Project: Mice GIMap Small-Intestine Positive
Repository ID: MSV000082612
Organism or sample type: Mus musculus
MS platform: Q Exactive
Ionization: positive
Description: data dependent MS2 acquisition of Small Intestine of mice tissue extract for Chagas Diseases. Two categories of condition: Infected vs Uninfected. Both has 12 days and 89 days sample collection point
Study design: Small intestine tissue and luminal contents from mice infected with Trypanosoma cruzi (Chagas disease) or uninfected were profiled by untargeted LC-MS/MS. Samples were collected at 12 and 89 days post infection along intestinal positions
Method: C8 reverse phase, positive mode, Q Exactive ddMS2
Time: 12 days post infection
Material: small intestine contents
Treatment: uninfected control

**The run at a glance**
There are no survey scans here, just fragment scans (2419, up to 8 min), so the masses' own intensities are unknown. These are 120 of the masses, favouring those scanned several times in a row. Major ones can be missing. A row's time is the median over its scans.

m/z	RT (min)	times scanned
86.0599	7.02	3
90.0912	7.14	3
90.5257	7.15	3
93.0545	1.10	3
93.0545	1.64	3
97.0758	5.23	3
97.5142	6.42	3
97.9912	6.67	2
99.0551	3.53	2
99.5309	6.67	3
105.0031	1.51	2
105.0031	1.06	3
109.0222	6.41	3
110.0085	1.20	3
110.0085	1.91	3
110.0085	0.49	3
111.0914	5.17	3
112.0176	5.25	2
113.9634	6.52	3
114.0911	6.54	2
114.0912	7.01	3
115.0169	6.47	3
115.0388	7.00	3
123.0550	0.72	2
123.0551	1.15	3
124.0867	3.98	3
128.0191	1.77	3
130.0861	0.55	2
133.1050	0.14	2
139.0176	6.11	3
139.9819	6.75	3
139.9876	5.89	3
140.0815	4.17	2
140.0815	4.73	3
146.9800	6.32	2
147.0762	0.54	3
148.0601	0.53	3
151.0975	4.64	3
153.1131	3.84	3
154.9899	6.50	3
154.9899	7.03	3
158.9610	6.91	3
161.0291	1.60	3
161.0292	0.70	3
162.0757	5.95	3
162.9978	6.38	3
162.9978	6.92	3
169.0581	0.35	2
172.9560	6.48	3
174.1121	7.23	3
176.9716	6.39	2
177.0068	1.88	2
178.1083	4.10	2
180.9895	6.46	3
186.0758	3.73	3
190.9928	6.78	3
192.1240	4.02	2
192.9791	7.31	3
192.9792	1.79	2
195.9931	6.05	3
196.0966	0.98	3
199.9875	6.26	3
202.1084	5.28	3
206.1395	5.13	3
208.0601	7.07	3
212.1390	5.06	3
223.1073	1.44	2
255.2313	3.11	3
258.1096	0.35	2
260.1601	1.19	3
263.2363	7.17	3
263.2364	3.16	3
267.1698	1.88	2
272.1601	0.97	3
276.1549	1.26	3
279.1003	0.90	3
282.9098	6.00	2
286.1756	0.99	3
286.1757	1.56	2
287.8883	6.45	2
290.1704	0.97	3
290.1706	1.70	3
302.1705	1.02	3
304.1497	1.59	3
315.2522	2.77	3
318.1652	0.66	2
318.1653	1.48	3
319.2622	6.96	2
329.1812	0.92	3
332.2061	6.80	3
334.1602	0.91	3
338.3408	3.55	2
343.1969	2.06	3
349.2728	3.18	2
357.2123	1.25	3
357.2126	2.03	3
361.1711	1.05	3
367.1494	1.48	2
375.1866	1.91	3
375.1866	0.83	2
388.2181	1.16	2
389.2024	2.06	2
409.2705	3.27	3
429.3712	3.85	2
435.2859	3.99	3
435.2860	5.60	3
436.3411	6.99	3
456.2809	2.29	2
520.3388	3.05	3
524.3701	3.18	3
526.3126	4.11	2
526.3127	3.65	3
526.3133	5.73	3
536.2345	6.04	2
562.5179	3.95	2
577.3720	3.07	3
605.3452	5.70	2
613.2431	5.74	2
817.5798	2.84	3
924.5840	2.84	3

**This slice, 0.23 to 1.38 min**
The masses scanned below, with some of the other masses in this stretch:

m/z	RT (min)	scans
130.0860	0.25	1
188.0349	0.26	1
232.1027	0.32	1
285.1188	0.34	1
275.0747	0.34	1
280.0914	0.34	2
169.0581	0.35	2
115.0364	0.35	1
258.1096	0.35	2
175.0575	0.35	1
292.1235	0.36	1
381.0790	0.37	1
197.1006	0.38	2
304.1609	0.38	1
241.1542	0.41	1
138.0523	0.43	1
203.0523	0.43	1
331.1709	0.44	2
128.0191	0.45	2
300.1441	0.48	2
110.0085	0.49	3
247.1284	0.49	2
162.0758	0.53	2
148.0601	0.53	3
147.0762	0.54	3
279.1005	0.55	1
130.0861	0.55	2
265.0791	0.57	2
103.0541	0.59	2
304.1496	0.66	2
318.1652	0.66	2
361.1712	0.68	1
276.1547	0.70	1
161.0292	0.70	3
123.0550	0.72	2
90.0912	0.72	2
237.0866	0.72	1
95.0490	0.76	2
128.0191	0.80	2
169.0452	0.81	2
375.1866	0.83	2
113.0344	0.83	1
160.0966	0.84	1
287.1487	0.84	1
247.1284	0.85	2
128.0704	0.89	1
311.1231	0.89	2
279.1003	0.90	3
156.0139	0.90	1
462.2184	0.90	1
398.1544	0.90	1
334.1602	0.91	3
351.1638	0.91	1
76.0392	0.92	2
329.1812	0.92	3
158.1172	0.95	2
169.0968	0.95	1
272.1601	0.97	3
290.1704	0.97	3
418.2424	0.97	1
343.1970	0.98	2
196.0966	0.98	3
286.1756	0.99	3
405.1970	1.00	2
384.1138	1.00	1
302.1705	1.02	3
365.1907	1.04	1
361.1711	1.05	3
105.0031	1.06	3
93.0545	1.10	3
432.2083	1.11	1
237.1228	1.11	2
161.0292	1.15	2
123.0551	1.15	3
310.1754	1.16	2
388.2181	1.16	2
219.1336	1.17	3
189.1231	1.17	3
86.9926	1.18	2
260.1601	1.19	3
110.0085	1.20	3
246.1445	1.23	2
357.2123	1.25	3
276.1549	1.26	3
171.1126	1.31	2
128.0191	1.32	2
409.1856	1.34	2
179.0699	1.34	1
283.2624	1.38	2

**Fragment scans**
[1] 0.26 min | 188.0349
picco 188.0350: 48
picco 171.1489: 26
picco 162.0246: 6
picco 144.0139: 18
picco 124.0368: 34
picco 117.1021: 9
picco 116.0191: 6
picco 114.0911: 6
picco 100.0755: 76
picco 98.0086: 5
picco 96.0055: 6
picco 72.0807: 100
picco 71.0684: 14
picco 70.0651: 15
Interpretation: Likely Methionine sulfoxide, C[S+]([O-])CCC(N)C(=O)O (C5H11NO3S, [M+Na]+).
Assigned peaks:
  m/z 70.0651 C4H8N+
  m/z 72.0807 C4H10N+
  m/z 96.0055 C2H3NNaO2+ (loss of C3H8OS)
  m/z 100.0755 C5H10NO+ (loss of HNaO2S)
  m/z 124.0368 C4H7NNaO2+ (loss of CH4OS)
  m/z 188.0350 C5H11NNaO3S+ precursor
Possible structures for C5H11NO3S [M+Na]+ (probability):
  Methionine sulfoxide, C[S+]([O-])CCC(N)C(=O)O, p=0.83
  not listed, p=0.17

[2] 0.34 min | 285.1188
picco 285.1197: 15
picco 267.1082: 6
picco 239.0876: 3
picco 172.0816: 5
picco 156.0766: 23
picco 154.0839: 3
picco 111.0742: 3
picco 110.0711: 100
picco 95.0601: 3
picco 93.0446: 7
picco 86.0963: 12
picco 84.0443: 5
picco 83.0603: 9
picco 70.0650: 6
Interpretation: Ion C11H17N4O5+, likely [M+H]+ of C11H16N4O5; structure open. Likely class: Carboxylic acids and derivatives.
Assigned peaks:
  m/z 70.0650 C4H8N+
  m/z 83.0603 C4H7N2+
  m/z 84.0443 C4H6NO+
  m/z 86.0963 C5H12N+
  m/z 93.0446 C5H5N2+
  m/z 110.0711 C5H8N3+
  m/z 156.0766 C6H10N3O2+
  m/z 267.1082 C11H15N4O4+ (loss of H2O)
  m/z 285.1197 C11H17N4O5+ precursor
Possible structures for C11H16N4O5 [M+H]+ (probability):
  Glutamylhistidine, NC(CCC(=O)O)C(=O)NC(Cc1c[nH]cn1)C(=O)O, p=0.22
  not listed, p=0.78

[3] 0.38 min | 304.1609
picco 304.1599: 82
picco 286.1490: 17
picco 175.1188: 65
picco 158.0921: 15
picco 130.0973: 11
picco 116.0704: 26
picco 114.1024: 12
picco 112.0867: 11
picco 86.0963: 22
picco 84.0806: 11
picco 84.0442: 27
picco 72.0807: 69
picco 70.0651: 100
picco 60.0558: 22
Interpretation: Ion C11H22N5O5+, likely [M+H]+ of C11H21N5O5; structure open.
Assigned peaks:
  m/z 70.0651 C4H8N+
  m/z 72.0807 C4H10N+
  m/z 84.0442 C4H6NO+
  m/z 84.0806 C5H10N+
  m/z 86.0963 C5H12N+
  m/z 112.0867 C5H10N3+
  m/z 114.1024 C5H12N3+
  m/z 116.0704 C5H10NO2+
  m/z 130.0973 C5H12N3O+
  m/z 158.0921 C6H12N3O2+
  m/z 175.1188 C6H15N4O2+
  m/z 304.1599 C11H22N5O5+ precursor
Possible structures for C11H21N5O5 [M+H]+ (probability):
  gamma-Glutamylarginine, N=C(N)NCCCC(NC(=O)CCC(N)C(=O)O)C(=O)O, p=0.10
  not listed, p=0.90

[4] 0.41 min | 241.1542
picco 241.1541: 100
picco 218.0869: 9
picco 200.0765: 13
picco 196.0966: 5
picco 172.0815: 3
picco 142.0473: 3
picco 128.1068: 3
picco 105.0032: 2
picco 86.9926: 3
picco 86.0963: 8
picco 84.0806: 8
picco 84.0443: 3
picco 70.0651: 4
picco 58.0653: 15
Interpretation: Ion formula C12H21N2O3+; adduct and structure open. This ion alone may not settle the call.
Assigned peaks:
  m/z 58.0653 C3H8N+
  m/z 70.0651 C4H8N+
  m/z 84.0443 C4H6NO+
  m/z 84.0806 C5H10N+
  m/z 86.0963 C5H12N+
  m/z 128.1068 C7H14NO+
  m/z 196.0966 C10H14NO3+ (loss of C2H7N)
  m/z 241.1541 C12H21N2O3+ precursor

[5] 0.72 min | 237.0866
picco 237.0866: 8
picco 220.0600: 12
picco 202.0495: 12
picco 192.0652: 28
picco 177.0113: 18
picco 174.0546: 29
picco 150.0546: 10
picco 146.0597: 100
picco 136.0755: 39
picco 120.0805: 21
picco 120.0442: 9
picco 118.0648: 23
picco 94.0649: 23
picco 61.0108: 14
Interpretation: [M+H]+ of Formylkynurenine (C11H12N2O4); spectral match. C(=O)(CC(N)C(=O)O)c1ccccc1NC=O.
Assigned peaks:
  m/z 94.0649 C6H8N+
  m/z 118.0648 C8H8N+
  m/z 120.0442 C7H6NO+ (piece *c1ccccc1NC=O)
  m/z 136.0755 C8H10NO+
  m/z 146.0597 C9H8NO+ (loss of C2H5NO3)
  m/z 150.0546 C8H8NO2+ (piece *C(=O)c1ccccc1NC=O)
  m/z 174.0546 C10H8NO2+ (loss of CH5NO2)
  m/z 192.0652 C10H10NO3+ (loss of CH3NO)
  m/z 202.0495 C11H8NO3+ (loss of H2O + NH3)
  m/z 220.0600 C11H10NO4+ (loss of NH3)
  m/z 237.0866 C11H13N2O4+ precursor

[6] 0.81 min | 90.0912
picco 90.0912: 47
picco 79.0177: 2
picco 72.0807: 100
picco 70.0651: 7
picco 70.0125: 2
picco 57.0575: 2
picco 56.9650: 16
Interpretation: [M+H]+ of C4H11NO; a weak lead is Dimethylethanolamine, CN(C)CCO or something close to it.
Assigned peaks:
  m/z 72.0807 C4H10N+ (loss of H2O)
  m/z 90.0912 C4H12NO+ precursor
Possible structures for C4H11NO [M+H]+ (probability):
  Dimethylethanolamine, CN(C)CCO, p=0.49
  not listed, p=0.51

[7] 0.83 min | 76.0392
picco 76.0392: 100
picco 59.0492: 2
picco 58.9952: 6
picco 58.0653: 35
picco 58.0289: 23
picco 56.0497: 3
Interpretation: Ion C2H6NO2+, likely [M+H]+ of C2H5NO2; structure open.

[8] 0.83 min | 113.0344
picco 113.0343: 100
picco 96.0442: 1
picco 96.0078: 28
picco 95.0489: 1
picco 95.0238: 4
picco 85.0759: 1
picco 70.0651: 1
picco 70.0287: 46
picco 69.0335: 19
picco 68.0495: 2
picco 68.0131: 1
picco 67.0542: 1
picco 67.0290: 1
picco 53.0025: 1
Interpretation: [M+H]+ of C4H4N2O2; a weak lead is Uracil, O=c1cc[nH]c(=O)[nH]1 or something close to it.
Assigned peaks:
  m/z 70.0287 C3H4NO+ (loss of HNCO)
  m/z 95.0238 C4H3N2O+ (loss of H2O)
  m/z 96.0078 C4H2NO2+ (loss of NH3)
  m/z 113.0343 C4H5N2O2+ precursor
Possible structures for C4H4N2O2 [M+H]+ (probability):
  Uracil, O=c1cc[nH]c(=O)[nH]1, p=0.40
  not listed, p=0.60

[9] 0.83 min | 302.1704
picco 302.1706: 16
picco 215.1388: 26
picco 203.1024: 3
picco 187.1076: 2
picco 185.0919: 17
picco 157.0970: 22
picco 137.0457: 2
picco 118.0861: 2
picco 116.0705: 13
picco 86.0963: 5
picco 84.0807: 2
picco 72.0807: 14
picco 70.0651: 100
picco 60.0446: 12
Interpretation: Likely Ser-Pro-Val, CC(C)C(NC(=O)C1CCCN1C(=O)C(N)CO)C(=O)O or a close isomer (C13H23N3O5, [M+H]+).
Assigned peaks:
  m/z 60.0446 C2H6NO+
  m/z 70.0651 C4H8N+
  m/z 72.0807 C4H10N+
  m/z 86.0963 C5H12N+
  m/z 116.0705 C5H10NO2+
  m/z 157.0970 C7H13N2O2+
  m/z 185.0919 C8H13N2O3+
  m/z 215.1388 C10H19N2O3+ (loss of C3H5NO2)
  m/z 302.1706 C13H24N3O5+ precursor

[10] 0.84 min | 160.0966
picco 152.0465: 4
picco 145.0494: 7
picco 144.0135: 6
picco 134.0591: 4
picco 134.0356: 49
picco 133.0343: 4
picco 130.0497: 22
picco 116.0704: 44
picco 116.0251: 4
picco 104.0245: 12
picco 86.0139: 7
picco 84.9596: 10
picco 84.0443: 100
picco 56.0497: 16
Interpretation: Ion formula probably C7H14NO3+.
Assigned peaks:
  m/z 56.0497 C3H6N+
  m/z 84.0443 C4H6NO+ (loss of C3H8O2)
  m/z 116.0704 C5H10NO2+ (loss of C2H4O)
  m/z 130.0497 C5H8NO3+ (loss of C2H6)

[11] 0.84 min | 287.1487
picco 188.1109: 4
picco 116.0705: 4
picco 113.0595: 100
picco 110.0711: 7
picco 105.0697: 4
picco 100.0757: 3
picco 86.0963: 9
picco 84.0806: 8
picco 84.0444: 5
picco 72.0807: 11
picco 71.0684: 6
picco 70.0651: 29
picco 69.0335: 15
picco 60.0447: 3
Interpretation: Low-mass fragments fit 113.0595 C6H9O2+, 110.0711 C5H8N3+, 86.0963 C5H12N+, 84.0806 C5H10N+, 72.0807 C4H10N+, 70.0651 C4H8N+, 69.0335 C4H5O+. Formula: undetermined. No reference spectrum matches.

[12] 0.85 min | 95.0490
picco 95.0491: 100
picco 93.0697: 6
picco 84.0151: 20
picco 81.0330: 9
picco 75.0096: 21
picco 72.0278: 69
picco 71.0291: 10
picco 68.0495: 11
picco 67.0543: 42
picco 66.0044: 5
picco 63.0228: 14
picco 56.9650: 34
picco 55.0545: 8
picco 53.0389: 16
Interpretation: Ion formula C6H7O+; adduct and structure open. This scan alone may not settle the call.

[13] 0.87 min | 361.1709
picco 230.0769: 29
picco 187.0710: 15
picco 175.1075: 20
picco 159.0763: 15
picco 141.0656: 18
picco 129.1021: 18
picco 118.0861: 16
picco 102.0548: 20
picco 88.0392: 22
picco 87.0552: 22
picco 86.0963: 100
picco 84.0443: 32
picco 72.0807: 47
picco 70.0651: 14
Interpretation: Ion C14H25N4O7+, likely [M+H]+ of C14H24N4O7; structure open.
Assigned peaks:
  m/z 70.0651 C4H8N+
  m/z 72.0807 C4H10N+
  m/z 84.0443 C4H6NO+
  m/z 86.0963 C5H12N+
  m/z 87.0552 C3H7N2O+
  m/z 88.0392 C3H6NO2+
  m/z 102.0548 C4H8NO2+
  m/z 118.0861 C5H12NO2+
  m/z 129.1021 C6H13N2O+
  m/z 141.0656 C6H9N2O2+
  m/z 159.0763 C6H11N2O3+
  m/z 175.1075 C7H15N2O3+
  m/z 187.0710 C7H11N2O4+
  m/z 230.0769 C8H12N3O5+

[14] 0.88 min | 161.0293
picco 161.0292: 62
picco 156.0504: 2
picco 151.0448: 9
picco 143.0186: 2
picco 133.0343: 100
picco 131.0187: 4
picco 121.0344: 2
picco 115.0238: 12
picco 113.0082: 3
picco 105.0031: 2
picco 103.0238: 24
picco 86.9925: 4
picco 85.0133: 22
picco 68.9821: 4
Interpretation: Probably not a sample metabolite as such: magnesium adduct ion, MgC4H9O5+.

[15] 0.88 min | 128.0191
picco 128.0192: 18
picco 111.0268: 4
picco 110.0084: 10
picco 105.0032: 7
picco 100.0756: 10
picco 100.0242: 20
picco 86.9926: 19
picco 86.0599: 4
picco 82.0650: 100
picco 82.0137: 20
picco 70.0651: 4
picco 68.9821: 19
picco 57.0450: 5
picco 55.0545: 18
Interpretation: Probably not a sample metabolite as such: magnesium adduct ion, MgC3H6NO3+. This scan alone may not settle the call.

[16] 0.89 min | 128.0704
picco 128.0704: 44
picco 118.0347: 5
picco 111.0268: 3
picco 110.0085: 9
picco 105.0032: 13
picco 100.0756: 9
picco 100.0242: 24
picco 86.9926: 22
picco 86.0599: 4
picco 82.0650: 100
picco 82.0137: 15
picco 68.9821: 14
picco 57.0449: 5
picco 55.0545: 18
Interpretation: Ion C6H10NO2+, likely [M+H]+ of C6H9NO2; structure open.
Assigned peaks:
  m/z 55.0545 C4H7+ (loss of C2H3NO2)
  m/z 82.0650 C5H8N+ (loss of CH2O2)
  m/z 100.0756 C5H10NO+ (loss of CO)
  m/z 128.0704 C6H10NO2+ precursor
Possible structures for C6H9NO2 [M+H]+ (probability):
  2,3,4,5-tetrahydropyridine-2-carboxylic acid, O=C(O)C1CCCC=N1, p=0.15
  not listed, p=0.85

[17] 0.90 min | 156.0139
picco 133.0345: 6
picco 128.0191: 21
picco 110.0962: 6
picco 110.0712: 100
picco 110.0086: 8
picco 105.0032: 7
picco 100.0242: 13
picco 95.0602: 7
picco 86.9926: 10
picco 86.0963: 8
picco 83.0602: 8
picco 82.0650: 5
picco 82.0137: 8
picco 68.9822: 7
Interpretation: Precursor loses CO to 128.0191. Formula: undetermined. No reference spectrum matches.

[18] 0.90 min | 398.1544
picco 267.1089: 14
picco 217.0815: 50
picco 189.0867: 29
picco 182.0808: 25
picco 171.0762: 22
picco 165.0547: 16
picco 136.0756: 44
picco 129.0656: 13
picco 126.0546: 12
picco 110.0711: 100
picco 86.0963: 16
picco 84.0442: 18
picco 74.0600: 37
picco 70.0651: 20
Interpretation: [M+H]+ of C17H23N3O8; a weak lead is Thr-Asp-Tyr, CC(O)C(N)C(=O)NC(CC(=O)O)C(=O)NC(Cc1ccc(O)cc1)C(=O)O or something close to it.
Assigned peaks:
  m/z 70.0651 C4H8N+
  m/z 74.0600 C3H8NO+
  m/z 84.0442 C4H6NO+
  m/z 86.0963 C5H12N+
  m/z 110.0711 C5H8N3+
  m/z 126.0546 C6H8NO2+
  m/z 129.0656 C5H9N2O2+
  m/z 136.0756 C8H10NO+
  m/z 165.0547 C9H9O3+
  m/z 171.0762 C7H11N2O3+
  m/z 182.0808 C9H12NO3+
  m/z 189.0867 C7H13N2O4+
  m/z 217.0815 C8H13N2O5+
  m/z 267.1089 C13H17NO5+•

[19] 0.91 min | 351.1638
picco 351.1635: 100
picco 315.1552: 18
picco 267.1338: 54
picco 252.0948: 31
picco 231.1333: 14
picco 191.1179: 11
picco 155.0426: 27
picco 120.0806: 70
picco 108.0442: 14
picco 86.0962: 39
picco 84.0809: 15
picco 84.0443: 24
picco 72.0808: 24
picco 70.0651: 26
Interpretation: Ion formula probably C14H24N4NaO5+. This ion alone may not settle the call.
Assigned peaks:
  m/z 70.0651 C4H8N+
  m/z 72.0808 C4H10N+
  m/z 84.0443 C4H6NO+
  m/z 84.0809 C5H10N+
  m/z 86.0962 C5H12N+
  m/z 108.0442 C6H6NO+
  m/z 120.0806 C8H10N+
  m/z 155.0426 C4H8N2NaO3+
  m/z 191.1179 C11H15N2O+
  m/z 231.1333 C10H19N2O4+
  m/z 252.0948 C9H15N3NaO4+ (loss of C5H9NO)
  m/z 267.1338 C13H19N2O4+ (loss of CH5N2NaO)
  m/z 351.1635 C14H24N4NaO5+ precursor

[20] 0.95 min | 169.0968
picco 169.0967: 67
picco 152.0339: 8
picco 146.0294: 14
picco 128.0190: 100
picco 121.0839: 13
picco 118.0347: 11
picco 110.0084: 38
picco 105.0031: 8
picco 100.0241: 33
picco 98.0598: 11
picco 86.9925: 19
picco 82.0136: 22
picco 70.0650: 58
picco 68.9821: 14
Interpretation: Ion formula C8H13N2O2+; adduct and structure open. This scan alone may not settle the call. Much of the strong signal is not assigned to this ion.

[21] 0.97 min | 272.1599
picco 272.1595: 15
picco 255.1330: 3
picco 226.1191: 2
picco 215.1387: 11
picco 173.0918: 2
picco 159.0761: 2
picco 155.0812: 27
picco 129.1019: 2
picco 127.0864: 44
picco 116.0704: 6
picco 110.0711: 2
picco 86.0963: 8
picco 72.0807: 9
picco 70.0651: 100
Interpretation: [M+H]+ of C12H21N3O4; a weak lead is Gly-Pro-Val, CC(C)C(NC(=O)C1CCCN1C(=O)CN)C(=O)O or something close to it. Likely class: Polypeptides.
Assigned peaks:
  m/z 70.0651 C4H8N+
  m/z 72.0807 C4H10N+
  m/z 86.0963 C5H12N+
  m/z 116.0704 C5H10NO2+
  m/z 127.0864 C6H11N2O+
  m/z 155.0812 C7H11N2O2+
  m/z 215.1387 C10H19N2O3+ (loss of C2H3NO)
  m/z 272.1595 C12H22N3O4+ precursor

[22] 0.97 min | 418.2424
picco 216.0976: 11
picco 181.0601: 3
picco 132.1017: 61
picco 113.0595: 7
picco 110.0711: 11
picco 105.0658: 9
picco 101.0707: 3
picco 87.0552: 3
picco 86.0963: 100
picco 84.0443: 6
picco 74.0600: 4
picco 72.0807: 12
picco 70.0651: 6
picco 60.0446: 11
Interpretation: Ion formula probably C20H36NO8+.
Assigned peaks:
  m/z 60.0446 C2H6NO+
  m/z 70.0651 C4H8N+
  m/z 72.0807 C4H10N+
  m/z 84.0443 C4H6NO+
  m/z 86.0963 C5H12N+
  m/z 113.0595 C6H9O2+
  m/z 132.1017 C6H14NO2+

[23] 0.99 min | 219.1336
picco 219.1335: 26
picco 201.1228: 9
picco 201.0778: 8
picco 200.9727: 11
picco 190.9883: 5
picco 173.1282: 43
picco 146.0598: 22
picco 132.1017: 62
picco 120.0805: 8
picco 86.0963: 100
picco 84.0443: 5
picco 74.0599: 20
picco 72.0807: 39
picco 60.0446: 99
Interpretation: Ion C9H19N2O4+, likely [M+H]+ of C9H18N2O4; structure open.
Assigned peaks:
  m/z 60.0446 C2H6NO+
  m/z 72.0807 C4H10N+
  m/z 74.0599 C3H8NO+
  m/z 84.0443 C4H6NO+
  m/z 86.0963 C5H12N+
  m/z 120.0805 C8H10N+
  m/z 132.1017 C6H14NO2+ (loss of C3H5NO2)
  m/z 173.1282 C8H17N2O2+ (loss of CH2O2)
  m/z 201.1228 C9H17N2O3+ (loss of H2O)
  m/z 219.1335 C9H19N2O4+ precursor

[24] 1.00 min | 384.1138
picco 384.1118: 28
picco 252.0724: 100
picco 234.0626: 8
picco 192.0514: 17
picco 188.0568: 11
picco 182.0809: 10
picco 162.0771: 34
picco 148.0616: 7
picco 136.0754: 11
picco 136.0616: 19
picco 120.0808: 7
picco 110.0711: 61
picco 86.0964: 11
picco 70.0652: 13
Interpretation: Tentatively S-N6-succinyladenosine, O=C(O)CC(Nc1ncnc2c1ncn2C1OC(CO)C(O)C1O)C(=O)O (C14H17N5O8, [M+H]+). Likely class: Purine nucleosides.
Assigned peaks:
  m/z 70.0652 C4H8N+
  m/z 86.0964 C5H12N+
  m/z 110.0711 C5H8N3+
  m/z 120.0808 C8H10N+
  m/z 136.0616 C5H6N5+
  m/z 136.0754 C8H10NO+
  m/z 148.0616 C6H6N5+
  m/z 162.0771 C7H8N5+
  m/z 182.0809 C9H12NO3+
  m/z 188.0568 C8H6N5O+
  m/z 192.0514 C7H6N5O2+
  m/z 234.0626 C9H8N5O3+
  m/z 252.0724 C9H10N5O4+
  m/z 384.1118 C14H18N5O8+ precursor
Possible structures for C14H17N5O8 [M+H]+ (probability):
  S-N6-succinyladenosine, O=C(O)CC(Nc1ncnc2c1ncn2C1OC(CO)C(O)C1O)C(=O)O, p=0.63
  not listed, p=0.37

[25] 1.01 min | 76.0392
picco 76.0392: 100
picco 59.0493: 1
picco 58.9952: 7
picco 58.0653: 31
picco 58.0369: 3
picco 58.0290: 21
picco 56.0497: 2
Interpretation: Ion C2H6NO2+, likely [M+H]+ of C2H5NO2; structure open.

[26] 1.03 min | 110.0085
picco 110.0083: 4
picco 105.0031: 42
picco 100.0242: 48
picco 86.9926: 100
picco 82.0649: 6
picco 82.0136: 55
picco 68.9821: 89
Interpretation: Probably not a sample metabolite as such: magnesium adduct ion, MgC3H4NO2+.

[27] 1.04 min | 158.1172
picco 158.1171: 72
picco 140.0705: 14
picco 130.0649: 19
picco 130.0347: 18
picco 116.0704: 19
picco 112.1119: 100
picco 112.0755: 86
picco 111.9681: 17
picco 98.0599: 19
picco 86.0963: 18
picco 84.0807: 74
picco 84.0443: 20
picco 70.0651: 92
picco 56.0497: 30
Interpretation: Ion C8H16NO2+, likely [M+H]+ of C8H15NO2; structure open.
Assigned peaks:
  m/z 56.0497 C3H6N+
  m/z 70.0651 C4H8N+ (loss of C4H8O2)
  m/z 84.0443 C4H6NO+ (loss of C4H10O)
  m/z 84.0807 C5H10N+ (loss of C3H6O2)
  m/z 86.0963 C5H12N+ (loss of C3H4O2)
  m/z 98.0599 C5H8NO+ (loss of C3H8O)
  m/z 112.0755 C6H10NO+ (loss of C2H6O)
  m/z 112.1119 C7H14N+ (loss of CH2O2)
  m/z 116.0704 C5H10NO2+ (loss of C3H6)
  m/z 158.1171 C8H16NO2+ precursor

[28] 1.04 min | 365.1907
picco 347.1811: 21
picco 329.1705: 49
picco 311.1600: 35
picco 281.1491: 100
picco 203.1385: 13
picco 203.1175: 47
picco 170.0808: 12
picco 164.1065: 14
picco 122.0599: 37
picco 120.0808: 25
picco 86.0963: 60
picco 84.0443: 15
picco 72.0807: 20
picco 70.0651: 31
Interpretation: Ion C15H29N2O8+, likely [M+H]+ of C15H28N2O8; structure open.
Assigned peaks:
  m/z 70.0651 C4H8N+
  m/z 72.0807 C4H10N+
  m/z 84.0443 C4H6NO+
  m/z 86.0963 C5H12N+
  m/z 120.0808 C8H10N+
  m/z 122.0599 C7H8NO+
  m/z 164.1065 C10H14NO+
  m/z 170.0808 C8H12NO3+
  m/z 203.1175 C12H15N2O+
  m/z 203.1385 C9H19N2O3+
  m/z 281.1491 C14H21N2O4+
  m/z 311.1600 C15H23N2O5+ (loss of 3 H2O)
  m/z 329.1705 C15H25N2O6+ (loss of 2 H2O)
  m/z 347.1811 C15H27N2O7+ (loss of H2O)

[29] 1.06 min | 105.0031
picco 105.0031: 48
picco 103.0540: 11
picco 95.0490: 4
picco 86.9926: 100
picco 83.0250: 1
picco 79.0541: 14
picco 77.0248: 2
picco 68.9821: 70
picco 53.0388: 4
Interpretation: Precursor loses H2O to 86.9926, 2 H2O to 68.9821. Formula: undetermined. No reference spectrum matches.

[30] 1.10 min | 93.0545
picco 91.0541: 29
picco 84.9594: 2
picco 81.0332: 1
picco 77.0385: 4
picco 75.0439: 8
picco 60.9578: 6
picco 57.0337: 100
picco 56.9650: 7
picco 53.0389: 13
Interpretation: Likely Glycerol, OCC(O)CO (C3H8O3, [M+H]+).
Assigned peaks:
  m/z 57.0337 C3H5O+ (loss of 2 H2O)
  m/z 75.0439 C3H7O2+ (loss of H2O)
Possible structures for C3H8O3 [M+H]+ (probability):
  Glycerol, OCC(O)CO, p=0.76
  not listed, p=0.24

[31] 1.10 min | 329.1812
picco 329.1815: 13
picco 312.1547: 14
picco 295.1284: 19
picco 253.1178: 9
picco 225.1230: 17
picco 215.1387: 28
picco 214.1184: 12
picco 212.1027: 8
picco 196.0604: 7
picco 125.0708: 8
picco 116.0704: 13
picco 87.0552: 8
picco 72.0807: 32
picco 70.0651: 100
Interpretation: [M+H]+ of C14H24N4O5; a weak lead is Asn-Pro-Val, CC(C)C(NC(=O)C1CCCN1C(=O)C(N)CC(N)=O)C(=O)O or something close to it.
Assigned peaks:
  m/z 70.0651 C4H8N+
  m/z 72.0807 C4H10N+
  m/z 87.0552 C3H7N2O+
  m/z 116.0704 C5H10NO2+
  m/z 125.0708 C6H9N2O+
  m/z 196.0604 C9H10NO4+
  m/z 212.1027 C9H14N3O3+
  m/z 214.1184 C9H16N3O3+
  m/z 215.1387 C10H19N2O3+
  m/z 225.1230 C11H17N2O3+
  m/z 253.1178 C12H17N2O4+ (loss of C2H8N2O)
  m/z 312.1547 C14H22N3O5+ (loss of NH3)
  m/z 329.1815 C14H25N4O5+ precursor

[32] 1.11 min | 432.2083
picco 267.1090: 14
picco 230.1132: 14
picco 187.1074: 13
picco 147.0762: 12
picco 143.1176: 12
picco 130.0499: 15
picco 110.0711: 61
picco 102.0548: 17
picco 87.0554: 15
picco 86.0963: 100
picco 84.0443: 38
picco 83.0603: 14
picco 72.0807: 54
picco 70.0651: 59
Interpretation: Ion C17H30N5O8+, likely [M+H]+ of C17H29N5O8; structure open. This scan alone may not settle the call.
Assigned peaks:
  m/z 70.0651 C4H8N+
  m/z 72.0807 C4H10N+
  m/z 83.0603 C4H7N2+
  m/z 84.0443 C4H6NO+
  m/z 86.0963 C5H12N+
  m/z 87.0554 C3H7N2O+
  m/z 102.0548 C4H8NO2+
  m/z 110.0711 C5H8N3+
  m/z 130.0499 C5H8NO3+
  m/z 143.1176 C7H15N2O+
  m/z 147.0762 C5H11N2O3+
  m/z 187.1074 C8H15N2O3+
  m/z 230.1132 C9H16N3O4+
  m/z 267.1090 C11H15N4O4+

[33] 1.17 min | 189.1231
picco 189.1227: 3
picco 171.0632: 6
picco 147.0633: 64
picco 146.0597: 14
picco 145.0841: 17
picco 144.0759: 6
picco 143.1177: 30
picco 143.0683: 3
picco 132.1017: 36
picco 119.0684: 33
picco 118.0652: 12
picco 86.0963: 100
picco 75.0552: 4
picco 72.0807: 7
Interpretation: [M+H]+ of C8H16N2O3; a weak lead is Gly-Ile, CCC(C)C(NC(=O)CN)C(=O)O or something close to it.
Assigned peaks:
  m/z 72.0807 C4H10N+
  m/z 86.0963 C5H12N+
  m/z 118.0652 C8H8N+
  m/z 132.1017 C6H14NO2+ (loss of C2H3NO)
  m/z 143.1177 C7H15N2O+ (loss of CH2O2)
  m/z 189.1227 C8H17N2O3+ precursor

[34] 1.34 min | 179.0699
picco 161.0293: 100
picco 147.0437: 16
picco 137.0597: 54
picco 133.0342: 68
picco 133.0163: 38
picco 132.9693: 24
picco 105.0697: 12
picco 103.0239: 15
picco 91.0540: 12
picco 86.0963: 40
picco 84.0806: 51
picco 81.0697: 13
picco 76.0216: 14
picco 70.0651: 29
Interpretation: Precursor loses CH4O to 147.0437, C2H2O to 137.0597, C2H2O3 to 105.0697. Low-mass fragments fit 137.0597 C8H9O2+, 105.0697 C8H9+, 91.0540 C7H7+, 81.0697 C6H9+, 70.0651 C4H8N+. Formula: undetermined. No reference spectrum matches.

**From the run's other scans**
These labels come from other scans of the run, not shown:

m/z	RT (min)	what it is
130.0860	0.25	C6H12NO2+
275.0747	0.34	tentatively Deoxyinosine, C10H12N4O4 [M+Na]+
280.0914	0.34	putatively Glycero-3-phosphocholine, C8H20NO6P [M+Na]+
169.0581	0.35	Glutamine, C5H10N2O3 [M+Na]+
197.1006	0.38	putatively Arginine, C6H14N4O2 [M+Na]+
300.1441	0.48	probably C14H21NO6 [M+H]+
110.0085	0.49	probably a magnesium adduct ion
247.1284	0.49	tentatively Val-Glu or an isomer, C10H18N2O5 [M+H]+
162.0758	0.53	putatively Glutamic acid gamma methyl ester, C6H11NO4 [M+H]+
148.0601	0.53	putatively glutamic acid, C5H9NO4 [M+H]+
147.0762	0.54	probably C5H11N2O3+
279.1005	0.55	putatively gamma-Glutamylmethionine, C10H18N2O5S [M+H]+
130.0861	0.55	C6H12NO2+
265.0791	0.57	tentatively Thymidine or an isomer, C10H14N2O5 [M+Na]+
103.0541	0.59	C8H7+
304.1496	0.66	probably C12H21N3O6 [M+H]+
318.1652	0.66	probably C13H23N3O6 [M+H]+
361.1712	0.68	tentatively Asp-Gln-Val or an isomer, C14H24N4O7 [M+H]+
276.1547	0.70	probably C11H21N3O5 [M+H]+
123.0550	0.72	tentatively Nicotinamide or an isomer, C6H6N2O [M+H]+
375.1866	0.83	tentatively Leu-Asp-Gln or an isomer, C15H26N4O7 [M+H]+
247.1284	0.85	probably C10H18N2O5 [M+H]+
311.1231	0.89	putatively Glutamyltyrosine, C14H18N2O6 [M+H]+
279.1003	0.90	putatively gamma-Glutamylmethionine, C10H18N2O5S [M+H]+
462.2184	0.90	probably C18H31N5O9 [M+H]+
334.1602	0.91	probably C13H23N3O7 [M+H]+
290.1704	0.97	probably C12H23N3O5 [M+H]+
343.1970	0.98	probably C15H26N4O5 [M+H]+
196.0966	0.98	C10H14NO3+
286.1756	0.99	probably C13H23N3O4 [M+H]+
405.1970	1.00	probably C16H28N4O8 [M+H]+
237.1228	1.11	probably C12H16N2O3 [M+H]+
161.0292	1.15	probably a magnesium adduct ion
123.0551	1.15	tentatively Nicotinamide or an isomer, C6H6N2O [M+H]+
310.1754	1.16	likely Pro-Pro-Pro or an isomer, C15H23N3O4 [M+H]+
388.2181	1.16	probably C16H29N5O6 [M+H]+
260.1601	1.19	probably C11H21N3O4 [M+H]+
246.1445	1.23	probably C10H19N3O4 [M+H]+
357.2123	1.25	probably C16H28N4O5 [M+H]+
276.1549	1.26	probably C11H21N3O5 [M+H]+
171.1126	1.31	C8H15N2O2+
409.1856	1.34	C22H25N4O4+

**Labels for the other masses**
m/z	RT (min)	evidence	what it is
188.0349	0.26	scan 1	likely Methionine sulfoxide, C5H11NO3S [M+Na]+
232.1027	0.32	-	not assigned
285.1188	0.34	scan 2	probably C11H16N4O5 [M+H]+
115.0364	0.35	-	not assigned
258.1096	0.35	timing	probably [M+H]+ of the molecule that gives 280.0914 (putatively Glycero-3-phosphocholine)
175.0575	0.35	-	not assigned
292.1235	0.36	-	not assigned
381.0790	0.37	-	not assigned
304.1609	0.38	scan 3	probably C11H21N5O5 [M+H]+
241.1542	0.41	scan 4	probably C12H21N2O3+
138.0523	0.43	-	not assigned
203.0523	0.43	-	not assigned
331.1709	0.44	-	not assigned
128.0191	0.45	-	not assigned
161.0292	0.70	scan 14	probably a magnesium adduct ion
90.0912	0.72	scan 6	tentatively Dimethylethanolamine or an isomer, C4H11NO [M+H]+
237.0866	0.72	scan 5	putatively Formylkynurenine, C11H12N2O4 [M+H]+
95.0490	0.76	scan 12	probably C6H7O+
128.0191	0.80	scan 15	probably a magnesium adduct ion
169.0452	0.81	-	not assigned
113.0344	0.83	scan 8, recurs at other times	tentatively Uracil or an isomer, C4H4N2O2 [M+H]+ (perhaps background, or a peak's tail)
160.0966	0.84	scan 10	tentatively C7H14NO3+
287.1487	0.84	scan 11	not assigned
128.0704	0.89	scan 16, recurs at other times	probably C6H9NO2 [M+H]+ (perhaps background, or a peak's tail)
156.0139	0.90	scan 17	not assigned
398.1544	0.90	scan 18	tentatively Thr-Asp-Tyr or an isomer, C17H23N3O8 [M+H]+
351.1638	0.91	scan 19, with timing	probably [M+Na]+ of the molecule that gives 329.1812 (tentatively Asn-Pro-Val or an isomer)
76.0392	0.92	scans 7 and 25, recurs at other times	probably C2H5NO2 [M+H]+ (perhaps background, or a peak's tail)
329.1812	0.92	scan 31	tentatively Asn-Pro-Val or an isomer, C14H24N4O5 [M+H]+
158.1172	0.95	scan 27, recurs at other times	probably C8H15NO2 [M+H]+ (perhaps background, or a peak's tail)
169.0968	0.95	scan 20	probably C8H13N2O2+ (the spectrum may be mixed)
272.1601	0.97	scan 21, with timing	tentatively Gly-Pro-Val or an isomer, C12H21N3O4 [M+H]+, though it may just be [M+H-H2O]+ of the molecule that gives 290.1704 (C12H23N3O5)
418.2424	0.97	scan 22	tentatively C20H36NO8+
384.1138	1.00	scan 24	tentatively S-N6-succinyladenosine, C14H17N5O8 [M+H]+
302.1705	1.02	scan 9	likely Ser-Pro-Val or an isomer, C13H23N3O5 [M+H]+
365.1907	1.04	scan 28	probably C15H28N2O8 [M+H]+
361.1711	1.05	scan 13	probably C14H24N4O7 [M+H]+
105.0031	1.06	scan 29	not assigned
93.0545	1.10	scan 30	likely Glycerol, C3H8O3 [M+H]+
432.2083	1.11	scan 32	probably C17H29N5O8 [M+H]+
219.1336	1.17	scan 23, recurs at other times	probably C9H18N2O4 [M+H]+ (perhaps background, or a peak's tail)
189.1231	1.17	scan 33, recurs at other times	tentatively Gly-Ile or an isomer, C8H16N2O3 [M+H]+ (perhaps background, or a peak's tail)
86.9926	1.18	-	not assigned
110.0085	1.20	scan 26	probably a magnesium adduct ion
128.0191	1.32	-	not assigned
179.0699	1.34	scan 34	not assigned
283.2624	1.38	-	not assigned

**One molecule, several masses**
- At 0.34 min, 2 masses probably come from one molecule, putatively Glycero-3-phosphocholine (C8H20NO6P): 280.0914 [M+Na]+ and 258.1096 [M+H]+.
- At 0.92 min, 2 masses probably come from one molecule, tentatively Asn-Pro-Val or an isomer (C14H24N4O5): 329.1812 [M+H]+ and 351.1638 [M+Na]+.